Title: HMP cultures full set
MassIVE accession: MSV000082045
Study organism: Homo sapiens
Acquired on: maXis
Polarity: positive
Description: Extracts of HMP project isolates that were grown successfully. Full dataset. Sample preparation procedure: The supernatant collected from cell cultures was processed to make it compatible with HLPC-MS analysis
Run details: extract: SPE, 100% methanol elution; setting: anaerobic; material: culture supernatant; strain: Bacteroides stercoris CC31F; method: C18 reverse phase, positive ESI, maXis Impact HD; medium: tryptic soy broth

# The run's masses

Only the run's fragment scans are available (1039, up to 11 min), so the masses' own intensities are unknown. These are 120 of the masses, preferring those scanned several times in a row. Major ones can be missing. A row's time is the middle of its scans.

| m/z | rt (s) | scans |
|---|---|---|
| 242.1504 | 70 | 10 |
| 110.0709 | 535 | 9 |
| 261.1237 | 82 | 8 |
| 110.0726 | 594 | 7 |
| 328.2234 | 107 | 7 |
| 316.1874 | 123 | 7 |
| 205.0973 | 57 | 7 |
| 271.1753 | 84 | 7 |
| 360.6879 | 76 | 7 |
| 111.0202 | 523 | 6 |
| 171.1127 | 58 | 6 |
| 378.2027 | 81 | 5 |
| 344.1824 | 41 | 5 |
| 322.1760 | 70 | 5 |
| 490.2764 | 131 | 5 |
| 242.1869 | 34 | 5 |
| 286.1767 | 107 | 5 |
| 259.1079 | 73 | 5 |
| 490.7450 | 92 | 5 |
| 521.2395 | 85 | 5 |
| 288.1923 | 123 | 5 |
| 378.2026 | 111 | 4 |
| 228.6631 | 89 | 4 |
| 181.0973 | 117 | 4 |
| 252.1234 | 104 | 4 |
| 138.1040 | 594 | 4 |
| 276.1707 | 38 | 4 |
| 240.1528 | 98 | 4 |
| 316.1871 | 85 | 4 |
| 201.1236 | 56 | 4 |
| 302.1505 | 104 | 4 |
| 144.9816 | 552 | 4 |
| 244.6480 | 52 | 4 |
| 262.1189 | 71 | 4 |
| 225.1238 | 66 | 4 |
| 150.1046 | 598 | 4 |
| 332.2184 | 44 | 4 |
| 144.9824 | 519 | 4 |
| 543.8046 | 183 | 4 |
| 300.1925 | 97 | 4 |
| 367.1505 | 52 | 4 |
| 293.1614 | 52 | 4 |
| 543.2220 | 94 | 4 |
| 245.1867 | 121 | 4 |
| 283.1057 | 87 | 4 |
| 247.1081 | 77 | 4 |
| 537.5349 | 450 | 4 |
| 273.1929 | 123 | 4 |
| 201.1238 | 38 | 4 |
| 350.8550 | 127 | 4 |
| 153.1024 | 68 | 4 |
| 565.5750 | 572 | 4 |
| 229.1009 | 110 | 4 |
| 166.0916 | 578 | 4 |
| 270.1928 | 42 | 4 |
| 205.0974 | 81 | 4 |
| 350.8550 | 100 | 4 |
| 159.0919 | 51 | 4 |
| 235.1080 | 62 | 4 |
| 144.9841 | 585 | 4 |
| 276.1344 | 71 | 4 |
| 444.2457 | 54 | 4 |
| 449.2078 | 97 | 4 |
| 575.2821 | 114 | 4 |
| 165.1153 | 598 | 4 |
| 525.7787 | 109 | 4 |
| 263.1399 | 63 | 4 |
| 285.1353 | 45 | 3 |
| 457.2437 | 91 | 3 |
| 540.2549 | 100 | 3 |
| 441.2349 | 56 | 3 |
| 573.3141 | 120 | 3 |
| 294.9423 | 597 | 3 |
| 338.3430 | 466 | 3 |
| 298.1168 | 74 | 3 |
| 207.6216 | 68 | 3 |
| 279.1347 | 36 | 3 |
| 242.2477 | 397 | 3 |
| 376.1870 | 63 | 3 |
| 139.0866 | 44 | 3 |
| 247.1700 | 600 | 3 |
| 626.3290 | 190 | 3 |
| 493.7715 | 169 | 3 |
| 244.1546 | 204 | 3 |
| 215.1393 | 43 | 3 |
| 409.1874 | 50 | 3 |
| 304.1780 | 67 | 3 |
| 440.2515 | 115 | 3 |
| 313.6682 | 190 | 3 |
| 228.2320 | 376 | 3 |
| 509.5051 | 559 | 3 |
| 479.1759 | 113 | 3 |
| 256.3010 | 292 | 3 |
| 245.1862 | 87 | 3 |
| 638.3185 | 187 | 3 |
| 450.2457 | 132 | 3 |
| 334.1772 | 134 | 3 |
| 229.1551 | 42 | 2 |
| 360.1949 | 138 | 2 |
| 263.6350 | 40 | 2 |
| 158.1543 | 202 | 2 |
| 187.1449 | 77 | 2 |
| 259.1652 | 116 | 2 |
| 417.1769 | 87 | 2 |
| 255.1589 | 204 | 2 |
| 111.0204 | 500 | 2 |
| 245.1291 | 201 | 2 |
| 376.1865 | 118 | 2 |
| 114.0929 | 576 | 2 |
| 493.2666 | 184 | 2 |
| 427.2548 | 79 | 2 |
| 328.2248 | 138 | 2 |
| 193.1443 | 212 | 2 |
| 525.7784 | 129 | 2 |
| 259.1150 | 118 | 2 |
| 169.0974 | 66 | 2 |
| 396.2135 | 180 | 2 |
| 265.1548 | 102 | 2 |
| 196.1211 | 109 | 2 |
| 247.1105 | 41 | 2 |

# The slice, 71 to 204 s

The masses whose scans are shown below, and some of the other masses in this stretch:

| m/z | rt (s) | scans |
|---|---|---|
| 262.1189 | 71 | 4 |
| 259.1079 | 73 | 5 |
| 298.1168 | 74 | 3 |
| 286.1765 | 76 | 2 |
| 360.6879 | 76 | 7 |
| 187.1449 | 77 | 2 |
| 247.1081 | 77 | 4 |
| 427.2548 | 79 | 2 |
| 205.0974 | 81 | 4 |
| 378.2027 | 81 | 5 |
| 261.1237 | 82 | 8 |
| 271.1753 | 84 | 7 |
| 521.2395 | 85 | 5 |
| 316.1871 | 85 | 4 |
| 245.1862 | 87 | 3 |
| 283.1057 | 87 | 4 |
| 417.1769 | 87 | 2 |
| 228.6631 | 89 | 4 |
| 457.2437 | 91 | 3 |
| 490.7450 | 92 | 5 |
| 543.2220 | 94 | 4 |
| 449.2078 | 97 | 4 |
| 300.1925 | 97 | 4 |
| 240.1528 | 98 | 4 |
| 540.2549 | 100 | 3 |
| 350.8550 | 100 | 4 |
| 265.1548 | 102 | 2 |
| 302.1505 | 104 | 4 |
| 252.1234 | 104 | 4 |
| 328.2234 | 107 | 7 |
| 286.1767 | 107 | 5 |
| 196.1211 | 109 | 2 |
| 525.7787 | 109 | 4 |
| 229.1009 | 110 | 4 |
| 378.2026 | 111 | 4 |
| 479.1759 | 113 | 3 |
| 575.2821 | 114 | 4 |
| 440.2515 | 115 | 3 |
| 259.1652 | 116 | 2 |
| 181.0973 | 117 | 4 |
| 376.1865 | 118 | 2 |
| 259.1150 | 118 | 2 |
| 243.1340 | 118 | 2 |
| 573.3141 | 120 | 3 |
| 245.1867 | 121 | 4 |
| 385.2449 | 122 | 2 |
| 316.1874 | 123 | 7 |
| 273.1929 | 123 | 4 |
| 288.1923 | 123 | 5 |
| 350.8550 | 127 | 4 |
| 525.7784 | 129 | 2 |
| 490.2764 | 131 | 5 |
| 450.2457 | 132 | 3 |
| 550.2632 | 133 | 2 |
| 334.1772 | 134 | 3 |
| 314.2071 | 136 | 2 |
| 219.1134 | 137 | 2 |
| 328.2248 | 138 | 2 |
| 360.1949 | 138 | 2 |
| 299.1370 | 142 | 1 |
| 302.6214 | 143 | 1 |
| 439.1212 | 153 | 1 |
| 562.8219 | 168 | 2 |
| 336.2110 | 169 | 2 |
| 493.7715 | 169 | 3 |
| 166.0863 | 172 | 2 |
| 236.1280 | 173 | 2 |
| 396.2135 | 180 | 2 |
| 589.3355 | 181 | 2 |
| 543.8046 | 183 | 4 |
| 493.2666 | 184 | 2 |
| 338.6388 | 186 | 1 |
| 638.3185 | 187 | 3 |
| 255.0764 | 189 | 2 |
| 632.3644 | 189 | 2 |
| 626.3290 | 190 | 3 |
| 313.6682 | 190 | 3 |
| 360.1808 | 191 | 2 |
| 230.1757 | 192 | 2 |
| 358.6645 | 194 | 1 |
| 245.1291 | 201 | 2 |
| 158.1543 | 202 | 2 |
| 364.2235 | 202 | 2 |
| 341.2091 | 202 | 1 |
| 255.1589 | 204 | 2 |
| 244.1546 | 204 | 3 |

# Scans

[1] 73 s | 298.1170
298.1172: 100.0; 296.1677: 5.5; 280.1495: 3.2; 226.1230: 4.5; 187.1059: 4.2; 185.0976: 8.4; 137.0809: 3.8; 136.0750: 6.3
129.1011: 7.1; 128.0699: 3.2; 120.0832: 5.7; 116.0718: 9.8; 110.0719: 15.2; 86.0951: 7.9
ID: The ion is C14H17N3NaO3+. This ion alone may not settle the call.

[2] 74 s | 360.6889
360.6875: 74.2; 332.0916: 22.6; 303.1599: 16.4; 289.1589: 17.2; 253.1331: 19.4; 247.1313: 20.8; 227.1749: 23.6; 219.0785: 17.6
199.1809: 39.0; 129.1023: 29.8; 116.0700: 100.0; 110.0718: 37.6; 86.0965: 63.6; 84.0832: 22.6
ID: Low-mass fragments fit 116.0700 C5H10NO2+, 86.0965 C5H12N+. Possible markers: 86.0965 (leucine or isoleucine immonium).

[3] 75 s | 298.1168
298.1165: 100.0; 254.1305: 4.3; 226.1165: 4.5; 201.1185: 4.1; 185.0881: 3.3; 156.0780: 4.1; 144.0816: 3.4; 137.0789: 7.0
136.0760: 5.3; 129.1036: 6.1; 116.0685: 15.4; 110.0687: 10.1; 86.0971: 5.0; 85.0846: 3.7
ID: Ion formula probably C14H17N3NaO3+. This ion alone may not settle the call.

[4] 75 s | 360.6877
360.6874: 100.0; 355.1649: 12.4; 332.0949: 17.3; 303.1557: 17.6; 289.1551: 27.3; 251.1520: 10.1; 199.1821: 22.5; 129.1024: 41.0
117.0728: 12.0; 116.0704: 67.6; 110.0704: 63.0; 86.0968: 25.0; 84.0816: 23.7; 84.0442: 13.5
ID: Low-mass fragments fit 116.0704 C5H10NO2+, 86.0968 C5H12N+, 84.0816 C5H10N+, 84.0442 C4H6NO+. Possible markers: 86.0968 (leucine or isoleucine immonium), 84.0816 (lysine or pipecolate immonium), 84.0442 (glutamate or glutamine fragment).

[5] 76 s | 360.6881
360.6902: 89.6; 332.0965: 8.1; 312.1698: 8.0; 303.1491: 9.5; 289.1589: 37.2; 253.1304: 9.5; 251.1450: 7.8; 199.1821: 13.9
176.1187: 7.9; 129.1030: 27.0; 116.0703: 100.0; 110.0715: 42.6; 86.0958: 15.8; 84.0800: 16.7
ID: Low-mass fragments fit 129.1030 C6H13N2O+, 116.0703 C5H10NO2+, 86.0958 C5H12N+, 84.0800 C5H10N+. Possible markers: 86.0958 (leucine or isoleucine immonium), 84.0800 (lysine or pipecolate immonium).

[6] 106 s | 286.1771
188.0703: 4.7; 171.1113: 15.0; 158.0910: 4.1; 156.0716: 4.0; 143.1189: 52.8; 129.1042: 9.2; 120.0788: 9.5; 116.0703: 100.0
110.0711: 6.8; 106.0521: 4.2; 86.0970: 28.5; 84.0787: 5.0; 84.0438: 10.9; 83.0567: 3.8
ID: Likely formula C13H23N3O4 ([M+H]+, ion C13H24N3O4+). Class: Carboxylic acids and derivatives.
Peak formulas, by exact mass: 84.0438 C4H6NO+ | 86.0970 C5H12N+ | 110.0711 C5H8N3+ loss of C8H16O4 | 116.0703 C5H10NO2+ loss of C8H14N2O2 | 143.1189 C7H15N2O+ loss of C6H9NO3
Candidates for C13H23N3O4 [M+H]+, with the chance of each: Gly-Leu-Pro, CC(C)CC(NC(=O)CN)C(=O)N1CCCC1C(=O)O 0.26 | Gly-Ile-Pro, CCC(C)C(NC(=O)CN)C(=O)N1CCCC1C(=O)O 0.11 | CC(C)CC(N)C(=O)NCC(=O)N1CCCC1C(=O)O 0.05 | not listed 0.58

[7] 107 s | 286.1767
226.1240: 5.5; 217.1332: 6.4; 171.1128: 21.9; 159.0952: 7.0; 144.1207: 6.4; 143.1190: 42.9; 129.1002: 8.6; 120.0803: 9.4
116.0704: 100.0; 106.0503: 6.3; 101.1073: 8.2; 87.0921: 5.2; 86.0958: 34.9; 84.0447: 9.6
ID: Likely formula C13H23N3O4 ([M+H]+, ion C13H24N3O4+).
Peak formulas, by exact mass: 84.0447 C4H6NO+ | 86.0958 C5H12N+ | 87.0921 C4H11N2+ loss of C9H13NO4 | 101.1073 C5H13N2+ loss of C8H11NO4 | 106.0503 C3H8NO3+ loss of C10H16N2O | 116.0704 C5H10NO2+ loss of C8H14N2O2 | 120.0803 C8H10N+ loss of C5H14N2O4 | 143.1190 C7H15N2O+ loss of C6H9NO3 | 171.1128 C8H15N2O2+ loss of C5H9NO2
Candidates for C13H23N3O4 [M+H]+, with the chance of each: Gly-Leu-Pro, CC(C)CC(NC(=O)CN)C(=O)N1CCCC1C(=O)O 0.26 | Gly-Ile-Pro, CCC(C)C(NC(=O)CN)C(=O)N1CCCC1C(=O)O 0.11 | CC(C)CC(N)C(=O)NCC(=O)N1CCCC1C(=O)O 0.05 | not listed 0.58

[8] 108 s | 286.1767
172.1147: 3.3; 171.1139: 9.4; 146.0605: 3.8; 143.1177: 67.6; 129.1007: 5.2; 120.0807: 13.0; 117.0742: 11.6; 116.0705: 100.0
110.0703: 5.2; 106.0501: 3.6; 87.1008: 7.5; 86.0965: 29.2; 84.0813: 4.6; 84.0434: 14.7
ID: Likely formula C13H23N3O4 ([M+H]+, ion C13H24N3O4+). Class: Carboxylic acids and derivatives.
Peak formulas, by exact mass: 84.0434 C4H6NO+ | 84.0813 C5H10N+ | 86.0965 C5H12N+ | 110.0703 C5H8N3+ loss of C8H16O4 | 116.0705 C5H10NO2+ loss of C8H14N2O2 | 120.0807 C8H10N+ loss of C5H14N2O4 | 143.1177 C7H15N2O+ loss of C6H9NO3 | 171.1139 C8H15N2O2+ loss of C5H9NO2
Candidates for C13H23N3O4 [M+H]+, with the chance of each: Gly-Leu-Pro, CC(C)CC(NC(=O)CN)C(=O)N1CCCC1C(=O)O 0.26 | Gly-Ile-Pro, CCC(C)C(NC(=O)CN)C(=O)N1CCCC1C(=O)O 0.11 | CC(C)CC(N)C(=O)NCC(=O)N1CCCC1C(=O)O 0.05 | not listed 0.58

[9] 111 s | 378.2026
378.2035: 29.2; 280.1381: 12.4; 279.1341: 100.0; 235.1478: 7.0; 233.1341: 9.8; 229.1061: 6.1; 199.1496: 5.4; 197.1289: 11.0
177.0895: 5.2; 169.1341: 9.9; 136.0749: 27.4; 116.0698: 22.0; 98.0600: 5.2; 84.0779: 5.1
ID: Likely formula C19H27N3O5 ([M+H]+, ion C19H28N3O5+). Class: Carboxylic acids and derivatives.
Peak formulas, by exact mass: 98.0600 C5H8NO+ | 116.0698 C5H10NO2+ | 136.0749 C8H10NO+ | 169.1341 C9H17N2O+ | 197.1289 C10H17N2O2+ loss of C9H11NO3 | 229.1061 C11H17O5+ loss of C8H11N3 | 235.1478 C18H19+ | 279.1341 C14H19N2O4+ loss of C5H9NO | 378.2035 C19H28N3O5+ precursor
Candidates for C19H27N3O5 [M+H]+, with the chance of each: Val-Tyr-Pro, CC(C)C(N)C(=O)NC(Cc1ccc(O)cc1)C(=O)N1CCCC1C(=O)O 0.12 | Val-Pro-Tyr, CC(C)C(N)C(=O)N1CCCC1C(=O)NC(Cc1ccc(O)cc1)C(=O)O 0.07 | not listed 0.81

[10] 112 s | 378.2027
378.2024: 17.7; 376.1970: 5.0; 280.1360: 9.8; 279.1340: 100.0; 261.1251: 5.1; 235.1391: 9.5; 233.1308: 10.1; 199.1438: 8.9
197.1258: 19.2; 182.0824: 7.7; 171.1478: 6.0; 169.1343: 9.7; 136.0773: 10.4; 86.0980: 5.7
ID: Likely formula C19H27N3O5 ([M+H]+, ion C19H28N3O5+).
Peak formulas, by exact mass: 169.1343 C9H17N2O+ | 171.1478 C9H19N2O+ | 182.0824 C9H12NO3+ loss of C10H16N2O2 | 199.1438 C10H19N2O2+ loss of C9H9NO3 | 233.1308 C18H17+ | 279.1340 C14H19N2O4+ loss of C5H9NO
Candidates for C19H27N3O5 [M+H]+, with the chance of each: Val-Pro-Tyr, CC(C)C(N)C(=O)N1CCCC1C(=O)NC(Cc1ccc(O)cc1)C(=O)O 0.51 | not listed 0.49

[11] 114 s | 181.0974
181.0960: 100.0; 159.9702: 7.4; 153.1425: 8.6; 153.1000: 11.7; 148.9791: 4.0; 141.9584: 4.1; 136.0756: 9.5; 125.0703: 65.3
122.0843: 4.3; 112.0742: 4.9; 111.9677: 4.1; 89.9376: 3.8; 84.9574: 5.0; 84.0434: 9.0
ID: The ion is C9H13N2O2+. Possibly formed in the source.
Peak formulas, by exact mass: 84.0434 C4H6NO+ loss of C5H7NO | 125.0703 C6H9N2O+ loss of C3H4O | 136.0756 C8H10NO+ loss of CH3NO | 181.0960 C9H13N2O2+ precursor

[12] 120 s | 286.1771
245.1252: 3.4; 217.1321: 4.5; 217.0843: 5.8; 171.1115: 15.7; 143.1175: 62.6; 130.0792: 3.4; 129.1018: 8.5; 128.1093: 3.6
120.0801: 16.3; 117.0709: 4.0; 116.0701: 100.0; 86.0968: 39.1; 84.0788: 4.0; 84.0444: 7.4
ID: The ion is C13H24N3O4+. Class: Carboxylic acids and derivatives. Possibly formed in the source.
Peak formulas, by exact mass: 84.0444 C4H6NO+ | 86.0968 C5H12N+ | 116.0701 C5H10NO2+ loss of C8H14N2O2 | 120.0801 C8H10N+ loss of C5H14N2O4 | 129.1018 C6H13N2O+ loss of C7H11NO3 | 143.1175 C7H15N2O+ loss of C6H9NO3 | 171.1115 C8H15N2O2+ loss of C5H9NO2

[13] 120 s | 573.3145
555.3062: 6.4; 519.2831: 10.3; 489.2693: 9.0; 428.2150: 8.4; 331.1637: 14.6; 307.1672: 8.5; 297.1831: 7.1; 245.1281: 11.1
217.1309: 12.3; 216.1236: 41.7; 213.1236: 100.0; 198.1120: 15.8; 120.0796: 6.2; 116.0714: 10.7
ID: Likely formula C26H44N4O10 ([M+H]+, ion C26H45N4O10+).
Peak formulas, by exact mass: 116.0714 C5H10NO2+ | 120.0796 C8H10N+ | 198.1120 C10H16NO3+ | 213.1236 C10H17N2O3+ | 216.1236 C10H18NO4+ | 245.1281 C14H17N2O2+ | 331.1637 C15H25NO7+• | 519.2831 C26H39N4O7+ loss of 3 H2O | 555.3062 C26H43N4O9+ loss of H2O

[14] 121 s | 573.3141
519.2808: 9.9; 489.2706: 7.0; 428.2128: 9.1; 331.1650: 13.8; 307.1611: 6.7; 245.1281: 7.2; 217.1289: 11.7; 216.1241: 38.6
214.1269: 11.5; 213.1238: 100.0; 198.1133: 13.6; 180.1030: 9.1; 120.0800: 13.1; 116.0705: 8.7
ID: Likely formula C26H44N4O10 ([M+H]+, ion C26H45N4O10+). Class: Carboxylic acids and derivatives.
Peak formulas, by exact mass: 116.0705 C5H10NO2+ | 120.0800 C8H10N+ | 180.1030 C10H14NO2+ | 198.1133 C10H16NO3+ | 213.1238 C10H17N2O3+ | 216.1241 C10H18NO4+ | 245.1281 C14H17N2O2+ | 307.1611 C11H23N4O6+ | 519.2808 C26H39N4O7+ loss of 3 H2O

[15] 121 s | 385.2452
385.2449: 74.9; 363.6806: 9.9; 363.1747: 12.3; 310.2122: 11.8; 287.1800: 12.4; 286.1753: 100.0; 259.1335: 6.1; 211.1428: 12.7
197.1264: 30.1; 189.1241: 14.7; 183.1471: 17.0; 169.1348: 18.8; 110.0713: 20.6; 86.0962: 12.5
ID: Likely formula C18H32N4O5 ([M+H]+, ion C18H33N4O5+). Class: Polypeptides.
Peak formulas, by exact mass: 86.0962 C5H12N+ | 110.0713 C5H8N3+ | 189.1241 C8H17N2O3+ loss of C10H16N2O2 | 211.1428 C11H19N2O2+ loss of C7H14N2O3 | 259.1335 C16H19O3+ | 286.1753 C13H24N3O4+ loss of C5H9NO | 310.2122 C16H28N3O3+ loss of C2H5NO2 | 385.2449 C18H33N4O5+ precursor
Candidates for C18H32N4O5 [M+H]+, with the chance of each: CC(C)CC(NC(=O)C1CCCN1C(=O)C(N)C(C)C)C(=O)NCC(=O)O (in silico) 0.15 | CCC(C)C(NC(=O)C1CCCN1C(=O)C(N)C(C)C)C(=O)NCC(=O)O (in silico) 0.04 | not listed 0.81

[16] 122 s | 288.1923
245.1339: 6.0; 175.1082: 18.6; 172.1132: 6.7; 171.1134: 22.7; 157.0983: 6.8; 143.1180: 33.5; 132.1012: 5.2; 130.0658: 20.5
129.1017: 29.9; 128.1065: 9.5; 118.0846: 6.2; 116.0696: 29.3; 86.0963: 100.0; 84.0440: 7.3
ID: Likely formula C13H25N3O4 ([M+H]+, ion C13H26N3O4+).
Peak formulas, by exact mass: 84.0440 C4H6NO+ | 86.0963 C5H12N+ | 116.0696 C5H10NO2+ loss of C8H16N2O2 | 128.1065 C7H14NO+ loss of C6H12N2O3 | 129.1017 C6H13N2O+ loss of C7H13NO3 | 130.0658 C9H8N+ | 132.1012 C6H14NO2+ loss of C7H12N2O2 | 143.1180 C7H15N2O+ loss of C6H11NO3 | 171.1134 C8H15N2O2+ loss of C5H11NO2 | 172.1132 C12H14N+ | 175.1082 C7H15N2O3+ loss of C6H11NO
Candidates for C13H25N3O4 [M+H]+, with the chance of each: Gly-Val-Leu, CC(C)CC(NC(=O)C(NC(=O)CN)C(C)C)C(=O)O 0.10 | Gly-Leu-Val, CC(C)CC(NC(=O)CN)C(=O)NC(C(=O)O)C(C)C 0.08 | Leu-Gly-Val, CC(C)CC(N)C(=O)NCC(=O)NC(C(=O)O)C(C)C 0.07 | Gly-Ile-Val, CCC(C)C(NC(=O)CN)C(=O)NC(C(=O)O)C(C)C 0.06 | Gly-Val-Ile, CCC(C)C(NC(=O)C(NC(=O)CN)C(C)C)C(=O)O 0.05 | not listed 0.64

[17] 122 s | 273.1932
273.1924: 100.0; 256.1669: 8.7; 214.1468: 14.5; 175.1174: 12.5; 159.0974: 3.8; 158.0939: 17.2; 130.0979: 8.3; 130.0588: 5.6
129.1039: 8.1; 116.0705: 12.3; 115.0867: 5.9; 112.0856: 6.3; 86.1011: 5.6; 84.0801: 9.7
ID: Likely formula C12H24N4O3 ([M+H]+, ion C12H25N4O3+). Class: Carboxylic acids and derivatives.
Peak formulas, by exact mass: 84.0801 C5H10N+ loss of C7H15N3O3 | 112.0856 C5H10N3+ loss of C7H15NO3 | 115.0867 C5H11N2O+ loss of C7H14N2O2 | 116.0705 C5H10NO2+ loss of C7H15N3O | 130.0979 C5H12N3O+ loss of C7H13NO2 | 175.1174 C6H15N4O2+ loss of C6H10O | 256.1669 C12H22N3O3+ loss of NH3 | 273.1924 C12H25N4O3+ precursor
Candidates for C12H24N4O3 [M+H]+, with the chance of each: Arg-C6:0, CCCCCC(=O)NC(CCCNC(=N)N)C(=O)O (in silico) 0.08 | CC(C)CCC(=O)NC(CCCNC(=N)N)C(=O)O (in silico) 0.04 | not listed 0.88

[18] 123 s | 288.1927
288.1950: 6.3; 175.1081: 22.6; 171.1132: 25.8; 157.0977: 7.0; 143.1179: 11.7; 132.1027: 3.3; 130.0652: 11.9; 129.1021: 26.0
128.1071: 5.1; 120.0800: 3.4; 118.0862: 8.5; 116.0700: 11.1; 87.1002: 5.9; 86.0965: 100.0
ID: Likely formula C13H25N3O4 ([M+H]+, ion C13H26N3O4+).
Peak formulas, by exact mass: 86.0965 C5H12N+ | 116.0700 C5H10NO2+ loss of C8H16N2O2 | 118.0862 C5H12NO2+ loss of C8H14N2O2 | 128.1071 C7H14NO+ loss of C6H12N2O3 | 129.1021 C6H13N2O+ loss of C7H13NO3 | 130.0652 C9H8N+ | 143.1179 C7H15N2O+ loss of C6H11NO3 | 157.0977 C7H13N2O2+ loss of C6H13NO2 | 171.1132 C8H15N2O2+ loss of C5H11NO2 | 175.1081 C7H15N2O3+ loss of C6H11NO
Candidates for C13H25N3O4 [M+H]+, with the chance of each: Gly-Val-Leu, CC(C)CC(NC(=O)C(NC(=O)CN)C(C)C)C(=O)O 0.10 | Gly-Leu-Val, CC(C)CC(NC(=O)CN)C(=O)NC(C(=O)O)C(C)C 0.08 | Leu-Gly-Val, CC(C)CC(N)C(=O)NCC(=O)NC(C(=O)O)C(C)C 0.07 | Gly-Ile-Val, CCC(C)C(NC(=O)CN)C(=O)NC(C(=O)O)C(C)C 0.06 | Gly-Val-Ile, CCC(C)C(NC(=O)C(NC(=O)CN)C(C)C)C(=O)O 0.05 | not listed 0.64

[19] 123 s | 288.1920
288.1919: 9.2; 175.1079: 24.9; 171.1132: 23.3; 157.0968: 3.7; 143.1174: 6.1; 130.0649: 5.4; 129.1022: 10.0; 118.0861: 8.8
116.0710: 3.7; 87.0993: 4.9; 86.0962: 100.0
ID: Likely formula C13H25N3O4 ([M+H]+, ion C13H26N3O4+).
Peak formulas, by exact mass: 86.0962 C5H12N+ | 118.0861 C5H12NO2+ loss of C8H14N2O2 | 129.1022 C6H13N2O+ loss of C7H13NO3 | 130.0649 C9H8N+ | 143.1174 C7H15N2O+ loss of C6H11NO3 | 171.1132 C8H15N2O2+ loss of C5H11NO2 | 175.1079 C7H15N2O3+ loss of C6H11NO | 288.1919 C13H26N3O4+ precursor
Candidates for C13H25N3O4 [M+H]+, with the chance of each: Gly-Val-Leu, CC(C)CC(NC(=O)C(NC(=O)CN)C(C)C)C(=O)O 0.10 | Gly-Leu-Val, CC(C)CC(NC(=O)CN)C(=O)NC(C(=O)O)C(C)C 0.08 | Leu-Gly-Val, CC(C)CC(N)C(=O)NCC(=O)NC(C(=O)O)C(C)C 0.07 | Gly-Ile-Val, CCC(C)C(NC(=O)CN)C(=O)NC(C(=O)O)C(C)C 0.06 | Gly-Val-Ile, CCC(C)C(NC(=O)C(NC(=O)CN)C(C)C)C(=O)O 0.05 | not listed 0.64

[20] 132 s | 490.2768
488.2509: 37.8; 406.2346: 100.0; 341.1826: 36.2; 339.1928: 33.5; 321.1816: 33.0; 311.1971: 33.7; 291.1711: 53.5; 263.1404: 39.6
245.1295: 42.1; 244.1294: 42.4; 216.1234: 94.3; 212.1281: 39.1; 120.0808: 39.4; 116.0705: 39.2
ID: Likely formula C22H39N3O9 ([M+H]+, ion C22H40N3O9+). Class: Carboxylic acids and derivatives.
Peak formulas, by exact mass: 116.0705 C5H10NO2+ | 120.0808 C8H10N+ | 212.1281 C11H18NO3+ | 216.1234 C10H18NO4+ | 244.1294 C10H18N3O4+ | 245.1295 C14H17N2O2+ | 263.1404 C14H19N2O3+ | 311.1971 C16H27N2O4+ loss of C6H13NO5 | 339.1928 C17H27N2O5+ loss of C5H13NO4 | 406.2346 C21H32N3O5+

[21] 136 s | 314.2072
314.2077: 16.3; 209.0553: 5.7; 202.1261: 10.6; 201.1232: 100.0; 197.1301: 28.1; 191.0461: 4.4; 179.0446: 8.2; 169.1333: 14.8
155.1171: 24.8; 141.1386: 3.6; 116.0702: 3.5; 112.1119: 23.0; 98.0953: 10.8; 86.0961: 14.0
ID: The ion is C15H28N3O4+. Class: Carboxylic acids and derivatives.
Peak formulas, by exact mass: 86.0961 C5H12N+ | 98.0953 C6H12N+ | 112.1119 C7H14N+ | 155.1171 C8H15N2O+ loss of C7H13NO3 | 169.1333 C9H17N2O+ loss of C6H11NO3 | 201.1232 C9H17N2O3+ loss of C6H11NO | 314.2077 C15H28N3O4+ precursor

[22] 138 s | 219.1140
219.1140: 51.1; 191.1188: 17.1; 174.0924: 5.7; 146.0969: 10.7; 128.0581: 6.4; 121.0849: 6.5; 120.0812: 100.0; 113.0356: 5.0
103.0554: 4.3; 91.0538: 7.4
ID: Likely formula C12H14N2O2 ([M+H]+, ion C12H15N2O2+).
Peak formulas, by exact mass: 91.0538 C7H7+ loss of C5H8N2O2 | 103.0554 C8H7+ loss of C4H8N2O2 | 113.0356 C4H5N2O2+ loss of C8H10 | 120.0812 C8H10N+ loss of C4H5NO2 | 146.0969 C10H12N+ loss of C2H3NO2 | 174.0924 C11H12NO+ loss of CH3NO | 191.1188 C11H15N2O+ loss of CO | 219.1140 C12H15N2O2+ precursor
Candidates for C12H14N2O2 [M+H]+, with the chance of each: Cyclo(L-Phe-Ala), CC1NC(=O)C(Cc2ccccc2)NC1=O 0.45 | not listed 0.55

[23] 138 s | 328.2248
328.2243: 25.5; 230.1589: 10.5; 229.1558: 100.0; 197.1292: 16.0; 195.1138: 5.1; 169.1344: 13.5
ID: Likely formula C16H29N3O4 ([M+H]+, ion C16H30N3O4+). Class: Carboxylic acids and derivatives.
Peak formulas, by exact mass: 169.1344 C9H17N2O+ loss of C7H13NO3 | 195.1138 C10H15N2O2+ loss of C6H15NO2 | 197.1292 C10H17N2O2+ loss of C6H13NO2 | 229.1558 C11H21N2O3+ loss of C5H9NO | 328.2243 C16H30N3O4+ precursor
Candidates for C16H29N3O4 [M+H]+, with the chance of each: Diprotin B, CC(C)CC(NC(=O)C1CCCN1C(=O)C(N)C(C)C)C(=O)O 0.50 | CCC(C)C(NC(=O)C1CCCN1C(=O)C(N)C(C)C)C(=O)O 0.31 | not listed 0.19

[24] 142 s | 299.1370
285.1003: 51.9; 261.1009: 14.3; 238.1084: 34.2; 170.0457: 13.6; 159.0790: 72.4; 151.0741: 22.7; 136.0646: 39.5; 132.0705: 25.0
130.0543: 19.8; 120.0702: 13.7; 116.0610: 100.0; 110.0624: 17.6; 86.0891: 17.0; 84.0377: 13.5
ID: Likely formula C15H20N2O3 ([M+Na]+, ion C15H20N2NaO3+). Class: Carboxylic acids and derivatives. This ion alone may not settle the call.
Peak formulas, by exact mass: 116.0610 C9H8+• | 151.0741 C9H11O2+ loss of C6H9N2NaO | 170.0457 C8H7N2NaO+•

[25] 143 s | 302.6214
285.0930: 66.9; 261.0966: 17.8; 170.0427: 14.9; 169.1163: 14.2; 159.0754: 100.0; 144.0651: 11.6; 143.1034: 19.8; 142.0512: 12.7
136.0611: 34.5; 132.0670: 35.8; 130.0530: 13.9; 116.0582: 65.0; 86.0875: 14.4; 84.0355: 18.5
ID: Unassigned.

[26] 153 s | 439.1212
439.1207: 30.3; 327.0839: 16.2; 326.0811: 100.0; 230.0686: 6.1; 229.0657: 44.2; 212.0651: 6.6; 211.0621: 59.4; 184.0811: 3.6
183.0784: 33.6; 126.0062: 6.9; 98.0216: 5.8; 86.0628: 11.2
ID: No confident match or formula.

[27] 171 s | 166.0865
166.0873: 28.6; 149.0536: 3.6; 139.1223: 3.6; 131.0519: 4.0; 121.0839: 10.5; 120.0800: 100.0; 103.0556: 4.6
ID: Likely Phenylalanine, NC(Cc1ccccc1)C(=O)O (C9H11NO2, [M+H]+). Class: Carboxylic acids and derivatives. This scan alone may not settle the call.
Peak formulas, by exact mass: 120.0800 C8H10N+ phenylalanine immonium | 166.0873 C9H12NO2+ precursor
Candidates for C9H11NO2 [M+H]+, with the chance of each: Phenylalanine, NC(Cc1ccccc1)C(=O)O 0.85 | not listed 0.15

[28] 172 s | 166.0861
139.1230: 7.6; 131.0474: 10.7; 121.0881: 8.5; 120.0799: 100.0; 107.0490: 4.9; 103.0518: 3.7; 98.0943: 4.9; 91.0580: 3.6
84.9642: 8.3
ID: The ion is C9H12NO2+. Class: Carboxylic acids and derivatives. Possibly formed in the source.
Peak formulas, by exact mass: 107.0490 C7H7O+ loss of C2H5NO | 120.0799 C8H10N+ loss of CH2O2

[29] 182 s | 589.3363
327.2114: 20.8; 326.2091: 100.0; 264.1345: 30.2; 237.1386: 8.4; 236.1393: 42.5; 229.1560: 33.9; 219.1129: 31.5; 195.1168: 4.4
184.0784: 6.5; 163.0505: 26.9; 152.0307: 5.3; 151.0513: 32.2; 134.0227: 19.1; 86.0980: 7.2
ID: Likely formula C29H44N6O7 ([M+H]+, ion C29H45N6O7+).
Peak formulas, by exact mass: 134.0227 C7H4NO2+ | 163.0505 C8H7N2O2+ | 195.1168 C15H15+ | 219.1129 C12H15N2O2+ | 229.1560 C11H21N2O3+ | 236.1393 C12H18N3O2+ | 237.1386 C16H17N2+ | 264.1345 C13H18N3O3+

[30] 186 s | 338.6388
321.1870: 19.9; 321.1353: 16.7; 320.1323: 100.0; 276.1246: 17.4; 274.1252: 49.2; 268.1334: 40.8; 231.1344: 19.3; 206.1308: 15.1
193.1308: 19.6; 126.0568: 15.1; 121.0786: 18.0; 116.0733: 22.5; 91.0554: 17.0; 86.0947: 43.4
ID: No confident match or formula.

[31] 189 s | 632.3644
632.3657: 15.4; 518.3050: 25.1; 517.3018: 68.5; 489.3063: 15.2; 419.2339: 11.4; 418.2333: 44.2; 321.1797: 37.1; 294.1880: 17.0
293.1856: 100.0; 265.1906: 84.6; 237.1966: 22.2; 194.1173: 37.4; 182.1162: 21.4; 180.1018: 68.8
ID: Likely formula C32H49N5O8 ([M+H]+, ion C32H50N5O8+).
Peak formulas, by exact mass: 180.1018 C10H14NO2+ | 194.1173 C11H16NO2+ | 237.1966 C14H25N2O+ | 265.1906 C15H25N2O2+ | 293.1856 C16H25N2O3+ | 321.1797 C17H25N2O4+ | 418.2333 C22H32N3O5+ | 489.3063 C26H41N4O5+ loss of C6H9NO3 | 517.3018 C27H41N4O6+ loss of C5H9NO2 | 632.3657 C32H50N5O8+ precursor

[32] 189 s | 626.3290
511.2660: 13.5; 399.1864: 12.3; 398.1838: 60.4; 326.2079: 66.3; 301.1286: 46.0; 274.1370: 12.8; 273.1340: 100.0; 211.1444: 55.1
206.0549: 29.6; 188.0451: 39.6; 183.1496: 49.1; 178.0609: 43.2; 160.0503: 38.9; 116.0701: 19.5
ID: Likely formula C31H43N7O7 ([M+H]+, ion C31H44N7O7+). Class: Carboxylic acids and derivatives.
Peak formulas, by exact mass: 116.0701 C5H10NO2+ | 160.0503 C8H6N3O+ | 178.0609 C8H8N3O2+ | 183.1496 C10H19N2O+ | 188.0451 C9H6N3O2+ | 206.0549 C9H8N3O3+ | 211.1444 C11H19N2O2+ | 398.1838 C20H24N5O4+

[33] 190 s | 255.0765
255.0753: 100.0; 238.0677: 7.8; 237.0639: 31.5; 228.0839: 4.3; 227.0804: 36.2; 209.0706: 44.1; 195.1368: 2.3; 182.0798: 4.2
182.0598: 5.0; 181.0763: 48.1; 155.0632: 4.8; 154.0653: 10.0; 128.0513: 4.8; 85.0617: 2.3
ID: Likely formula C14H10N2O3 ([M+H]+, ion C14H11N2O3+).
Peak formulas, by exact mass: 154.0653 C11H8N+ loss of C3H3NO3 | 181.0763 C12H9N2+ loss of C2H2O3 | 182.0598 C12H8NO+ loss of C2H3NO2 | 209.0706 C13H9N2O+ loss of CH2O2 | 227.0804 C13H11N2O2+ loss of CO | 237.0639 C14H9N2O2+ loss of H2O | 255.0753 C14H11N2O3+ precursor
Candidates for C14H10N2O3 [M+H]+, with the chance of each: 9H-Pyrido(3,4-b)indole-3-carboxylic acid, 1-acetyl-, CC(=O)c1nc(C(=O)O)cc2c1[nH]c1ccccc12 0.15 | O=C(O)c1cc2c([nH]c3ccccc32)c(C=CO)n1 (in silico) 0.10 | not listed 0.75

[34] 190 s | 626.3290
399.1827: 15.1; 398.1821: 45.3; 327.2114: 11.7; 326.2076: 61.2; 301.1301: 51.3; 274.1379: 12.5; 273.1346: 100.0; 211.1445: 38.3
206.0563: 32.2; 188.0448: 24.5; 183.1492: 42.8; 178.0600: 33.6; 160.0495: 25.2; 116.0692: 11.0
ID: Likely formula C31H43N7O7 ([M+H]+, ion C31H44N7O7+). Class: Carboxylic acids and derivatives.
Peak formulas, by exact mass: 160.0495 C8H6N3O+ | 178.0600 C8H8N3O2+ | 183.1492 C10H19N2O+ | 188.0448 C9H6N3O2+ | 206.0563 C9H8N3O3+ | 211.1445 C11H19N2O2+ | 398.1821 C20H24N5O4+

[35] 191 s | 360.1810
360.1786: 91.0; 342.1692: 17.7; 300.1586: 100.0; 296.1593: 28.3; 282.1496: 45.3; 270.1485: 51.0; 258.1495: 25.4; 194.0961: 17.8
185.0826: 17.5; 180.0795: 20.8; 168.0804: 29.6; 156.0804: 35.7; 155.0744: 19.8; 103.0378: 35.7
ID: Likely formula C20H25NO5 ([M+H]+, ion C20H26NO5+).
Peak formulas, by exact mass: 103.0378 C4H7O3+ | 156.0804 C11H10N+ | 168.0804 C12H10N+ loss of C8H16O5 | 180.0795 C13H10N+ loss of C7H16O5 | 185.0826 C12H11NO+• | 194.0961 C14H12N+ loss of C6H14O5 | 258.1495 C16H20NO2+ loss of C4H6O3 | 270.1485 C17H20NO2+ loss of C3H6O3 | 282.1496 C18H20NO2+ loss of C2H6O3 | 296.1593 C16H24O5+• | 300.1586 C18H22NO3+ loss of C2H4O2 | 342.1692 C20H24NO4+ loss of H2O | 360.1786 C20H26NO5+ precursor

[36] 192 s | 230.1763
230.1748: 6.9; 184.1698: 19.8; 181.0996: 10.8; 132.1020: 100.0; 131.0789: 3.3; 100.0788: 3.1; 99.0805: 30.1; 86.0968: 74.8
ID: Likely formula C12H23NO3 ([M+H]+, ion C12H24NO3+). Class: Carboxylic acids and derivatives.
Peak formulas, by exact mass: 86.0968 C5H12N+ loss of C7H12O3 | 99.0805 C6H11O+ loss of C6H13NO2 | 132.1020 C6H14NO2+ loss of C6H10O | 184.1698 C11H22NO+ loss of CH2O2 | 230.1748 C12H24NO3+ precursor

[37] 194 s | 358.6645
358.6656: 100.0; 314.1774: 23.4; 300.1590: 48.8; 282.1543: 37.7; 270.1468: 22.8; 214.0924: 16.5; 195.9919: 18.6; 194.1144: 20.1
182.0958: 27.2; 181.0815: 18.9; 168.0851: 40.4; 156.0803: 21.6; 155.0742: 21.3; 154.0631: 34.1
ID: Low-mass fragments fit 156.0803 C11H10N+.

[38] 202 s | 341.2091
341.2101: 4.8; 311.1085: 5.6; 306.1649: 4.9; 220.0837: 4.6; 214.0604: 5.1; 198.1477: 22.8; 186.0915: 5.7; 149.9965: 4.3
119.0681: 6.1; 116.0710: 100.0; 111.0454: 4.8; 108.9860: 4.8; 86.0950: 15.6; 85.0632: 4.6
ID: Likely formula C17H28N2O5 ([M+H]+, ion C17H29N2O5+). This scan alone may not settle the call.
Peak formulas, by exact mass: 116.0710 C5H10NO2+ | 186.0915 C12H12NO+ | 198.1477 C11H20NO2+ loss of C6H9NO3 | 341.2101 C17H29N2O5+ precursor

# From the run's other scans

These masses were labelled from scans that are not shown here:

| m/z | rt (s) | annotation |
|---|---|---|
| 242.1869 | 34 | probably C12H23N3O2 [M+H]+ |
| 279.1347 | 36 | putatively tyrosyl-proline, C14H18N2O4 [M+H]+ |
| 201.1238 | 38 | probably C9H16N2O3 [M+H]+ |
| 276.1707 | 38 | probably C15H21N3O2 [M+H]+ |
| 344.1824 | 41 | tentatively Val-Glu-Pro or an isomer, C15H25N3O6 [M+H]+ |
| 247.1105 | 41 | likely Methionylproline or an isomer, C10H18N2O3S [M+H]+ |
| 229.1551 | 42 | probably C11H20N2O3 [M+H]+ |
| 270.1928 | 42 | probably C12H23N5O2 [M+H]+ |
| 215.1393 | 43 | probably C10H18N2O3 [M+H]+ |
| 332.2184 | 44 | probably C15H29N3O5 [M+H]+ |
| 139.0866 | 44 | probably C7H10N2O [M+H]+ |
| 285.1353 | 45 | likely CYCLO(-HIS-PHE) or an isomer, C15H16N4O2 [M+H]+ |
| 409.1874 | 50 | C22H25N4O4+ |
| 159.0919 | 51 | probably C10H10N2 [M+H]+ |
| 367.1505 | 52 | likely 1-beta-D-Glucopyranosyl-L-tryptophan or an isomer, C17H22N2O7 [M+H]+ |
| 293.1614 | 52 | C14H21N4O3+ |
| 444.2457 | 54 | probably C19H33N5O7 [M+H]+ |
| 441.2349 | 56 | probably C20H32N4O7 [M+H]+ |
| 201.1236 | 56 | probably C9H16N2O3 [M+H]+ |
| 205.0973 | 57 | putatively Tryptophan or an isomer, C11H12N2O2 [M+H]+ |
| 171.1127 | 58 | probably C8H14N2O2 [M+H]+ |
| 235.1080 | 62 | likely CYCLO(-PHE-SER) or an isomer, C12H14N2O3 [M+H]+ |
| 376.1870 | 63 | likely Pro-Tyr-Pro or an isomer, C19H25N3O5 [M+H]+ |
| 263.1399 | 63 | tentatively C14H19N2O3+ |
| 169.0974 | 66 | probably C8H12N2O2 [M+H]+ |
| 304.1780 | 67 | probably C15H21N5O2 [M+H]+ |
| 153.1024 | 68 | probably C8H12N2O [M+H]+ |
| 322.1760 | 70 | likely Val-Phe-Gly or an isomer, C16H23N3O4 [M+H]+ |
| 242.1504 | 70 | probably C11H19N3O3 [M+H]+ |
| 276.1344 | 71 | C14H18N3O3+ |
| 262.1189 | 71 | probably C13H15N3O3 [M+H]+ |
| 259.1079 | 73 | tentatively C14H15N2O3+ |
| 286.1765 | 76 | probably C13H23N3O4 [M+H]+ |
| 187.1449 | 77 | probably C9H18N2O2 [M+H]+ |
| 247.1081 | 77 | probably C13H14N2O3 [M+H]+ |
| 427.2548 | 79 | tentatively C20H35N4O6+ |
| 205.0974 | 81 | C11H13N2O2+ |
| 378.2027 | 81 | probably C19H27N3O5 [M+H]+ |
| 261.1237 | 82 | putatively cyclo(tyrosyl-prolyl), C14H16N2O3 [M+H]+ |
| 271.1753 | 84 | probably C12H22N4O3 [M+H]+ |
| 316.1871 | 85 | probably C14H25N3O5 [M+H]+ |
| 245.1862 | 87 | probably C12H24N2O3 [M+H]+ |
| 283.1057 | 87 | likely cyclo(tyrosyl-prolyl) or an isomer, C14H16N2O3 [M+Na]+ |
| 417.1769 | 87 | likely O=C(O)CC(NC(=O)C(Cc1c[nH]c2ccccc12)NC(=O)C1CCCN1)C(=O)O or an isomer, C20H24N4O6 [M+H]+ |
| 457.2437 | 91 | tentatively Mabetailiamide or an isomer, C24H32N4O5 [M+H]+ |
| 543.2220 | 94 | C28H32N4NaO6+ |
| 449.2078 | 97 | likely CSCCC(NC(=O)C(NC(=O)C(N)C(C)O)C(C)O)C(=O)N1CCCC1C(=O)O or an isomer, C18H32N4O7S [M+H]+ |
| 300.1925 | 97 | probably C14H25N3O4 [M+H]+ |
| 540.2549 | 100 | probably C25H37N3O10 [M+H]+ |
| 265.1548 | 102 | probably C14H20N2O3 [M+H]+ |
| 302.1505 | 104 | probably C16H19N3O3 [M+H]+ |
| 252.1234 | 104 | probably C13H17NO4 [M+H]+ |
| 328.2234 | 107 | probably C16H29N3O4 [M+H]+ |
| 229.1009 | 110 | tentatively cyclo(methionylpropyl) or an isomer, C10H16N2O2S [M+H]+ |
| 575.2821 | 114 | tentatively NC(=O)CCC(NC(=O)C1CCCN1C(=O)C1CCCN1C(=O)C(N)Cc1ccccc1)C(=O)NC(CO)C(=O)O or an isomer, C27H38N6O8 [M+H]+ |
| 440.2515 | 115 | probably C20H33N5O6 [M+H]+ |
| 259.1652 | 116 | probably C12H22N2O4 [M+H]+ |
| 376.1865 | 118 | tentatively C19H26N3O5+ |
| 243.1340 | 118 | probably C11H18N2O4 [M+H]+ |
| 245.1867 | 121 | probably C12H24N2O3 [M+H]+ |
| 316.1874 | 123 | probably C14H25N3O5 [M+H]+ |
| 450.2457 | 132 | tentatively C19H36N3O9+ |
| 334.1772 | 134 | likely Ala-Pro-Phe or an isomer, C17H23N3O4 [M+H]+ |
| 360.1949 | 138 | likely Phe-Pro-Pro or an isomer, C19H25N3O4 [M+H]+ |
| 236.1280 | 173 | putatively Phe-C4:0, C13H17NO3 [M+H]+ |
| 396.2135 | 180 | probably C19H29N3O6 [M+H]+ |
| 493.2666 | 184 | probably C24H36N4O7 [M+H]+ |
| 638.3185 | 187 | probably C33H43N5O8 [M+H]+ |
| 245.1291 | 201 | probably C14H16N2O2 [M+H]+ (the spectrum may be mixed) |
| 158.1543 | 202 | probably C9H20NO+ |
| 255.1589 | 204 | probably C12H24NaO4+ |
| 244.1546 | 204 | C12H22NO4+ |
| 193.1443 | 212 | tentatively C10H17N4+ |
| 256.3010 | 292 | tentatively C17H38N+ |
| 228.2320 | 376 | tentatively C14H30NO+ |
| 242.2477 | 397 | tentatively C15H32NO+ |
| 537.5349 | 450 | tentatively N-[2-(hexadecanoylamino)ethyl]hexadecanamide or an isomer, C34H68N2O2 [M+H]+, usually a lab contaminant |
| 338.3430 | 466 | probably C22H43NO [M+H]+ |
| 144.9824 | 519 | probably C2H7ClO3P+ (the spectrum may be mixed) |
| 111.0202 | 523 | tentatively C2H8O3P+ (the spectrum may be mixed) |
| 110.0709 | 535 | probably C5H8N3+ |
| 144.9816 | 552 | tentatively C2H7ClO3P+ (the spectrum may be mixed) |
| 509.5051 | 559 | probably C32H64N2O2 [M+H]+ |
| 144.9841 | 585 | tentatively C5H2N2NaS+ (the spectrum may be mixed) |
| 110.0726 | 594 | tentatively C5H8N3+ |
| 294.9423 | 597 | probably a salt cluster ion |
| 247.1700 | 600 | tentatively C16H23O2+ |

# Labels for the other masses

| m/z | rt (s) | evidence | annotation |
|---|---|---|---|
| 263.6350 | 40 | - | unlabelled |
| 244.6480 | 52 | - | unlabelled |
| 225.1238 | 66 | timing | probably [M+H-NH3]+ of the molecule that gives 242.1504 (C11H19N3O3) |
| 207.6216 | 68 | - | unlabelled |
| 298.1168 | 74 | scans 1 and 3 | probably C14H17N3NaO3+ |
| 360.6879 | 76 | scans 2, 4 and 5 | unlabelled |
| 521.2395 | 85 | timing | probably [2M+H]+ of the molecule that gives 261.1237 (putatively cyclo(tyrosyl-prolyl)) |
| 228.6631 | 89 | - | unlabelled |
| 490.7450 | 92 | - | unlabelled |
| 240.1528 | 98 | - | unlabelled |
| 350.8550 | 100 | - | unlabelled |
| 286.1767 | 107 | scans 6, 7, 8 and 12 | probably C13H23N3O4 [M+H]+ |
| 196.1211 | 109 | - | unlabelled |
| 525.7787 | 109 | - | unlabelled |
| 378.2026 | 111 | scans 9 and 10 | probably C19H27N3O5 [M+H]+ |
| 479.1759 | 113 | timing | probably [2M+Na]+ of the molecule that gives 229.1009 (tentatively cyclo(methionylpropyl) or an isomer) |
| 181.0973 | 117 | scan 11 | C9H13N2O2+ |
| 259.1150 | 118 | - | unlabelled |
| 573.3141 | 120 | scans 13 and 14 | probably C26H44N4O10 [M+H]+ |
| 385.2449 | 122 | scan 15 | probably C18H32N4O5 [M+H]+ |
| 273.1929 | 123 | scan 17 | probably C12H24N4O3 [M+H]+ |
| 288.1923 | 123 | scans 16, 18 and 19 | probably C13H25N3O4 [M+H]+ |
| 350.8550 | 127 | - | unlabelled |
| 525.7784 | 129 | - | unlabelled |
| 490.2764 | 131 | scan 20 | probably C22H39N3O9 [M+H]+ |
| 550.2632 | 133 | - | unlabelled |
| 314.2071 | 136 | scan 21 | C15H28N3O4+ |
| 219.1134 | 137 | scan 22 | probably C12H14N2O2 [M+H]+ |
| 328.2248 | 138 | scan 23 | probably C16H29N3O4 [M+H]+ |
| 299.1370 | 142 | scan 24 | probably C15H20N2O3 [M+Na]+ |
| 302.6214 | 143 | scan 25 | unlabelled |
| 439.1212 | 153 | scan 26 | unlabelled |
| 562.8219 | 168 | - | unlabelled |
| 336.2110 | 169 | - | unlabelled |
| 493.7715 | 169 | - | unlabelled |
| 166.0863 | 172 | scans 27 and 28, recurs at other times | likely Phenylalanine, C9H11NO2 [M+H]+ (perhaps background, or a peak's tail) |
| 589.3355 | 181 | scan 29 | probably C29H44N6O7 [M+H]+ |
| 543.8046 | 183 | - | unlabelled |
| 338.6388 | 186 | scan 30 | unlabelled |
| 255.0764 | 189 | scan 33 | probably C14H10N2O3 [M+H]+ |
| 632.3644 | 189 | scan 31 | probably C32H49N5O8 [M+H]+ |
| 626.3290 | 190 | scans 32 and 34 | probably C31H43N7O7 [M+H]+ |
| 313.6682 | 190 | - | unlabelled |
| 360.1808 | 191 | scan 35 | probably C20H25NO5 [M+H]+ |
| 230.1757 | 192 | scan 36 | probably C12H23NO3 [M+H]+ |
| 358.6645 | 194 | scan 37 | unlabelled |
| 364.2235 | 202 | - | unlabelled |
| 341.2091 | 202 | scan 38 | probably C17H28N2O5 [M+H]+ |
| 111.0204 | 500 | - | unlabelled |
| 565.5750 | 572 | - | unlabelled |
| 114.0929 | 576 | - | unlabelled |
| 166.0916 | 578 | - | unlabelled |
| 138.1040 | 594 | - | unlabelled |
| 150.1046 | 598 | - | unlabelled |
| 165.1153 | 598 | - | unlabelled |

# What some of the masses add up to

- At 70 s, 2 masses probably come from one molecule, C11H19N3O3: 242.1504 [M+H]+ and 225.1238 [M+H-NH3]+.
- At 82 s, 2 masses probably come from one molecule, putatively cyclo(tyrosyl-prolyl) (C14H16N2O3): 261.1237 [M+H]+ and 521.2395 [2M+H]+.
- At 110 s, 2 masses probably come from one molecule, tentatively cyclo(methionylpropyl) or an isomer (C10H16N2O2S): 229.1009 [M+H]+ and 479.1759 [2M+Na]+.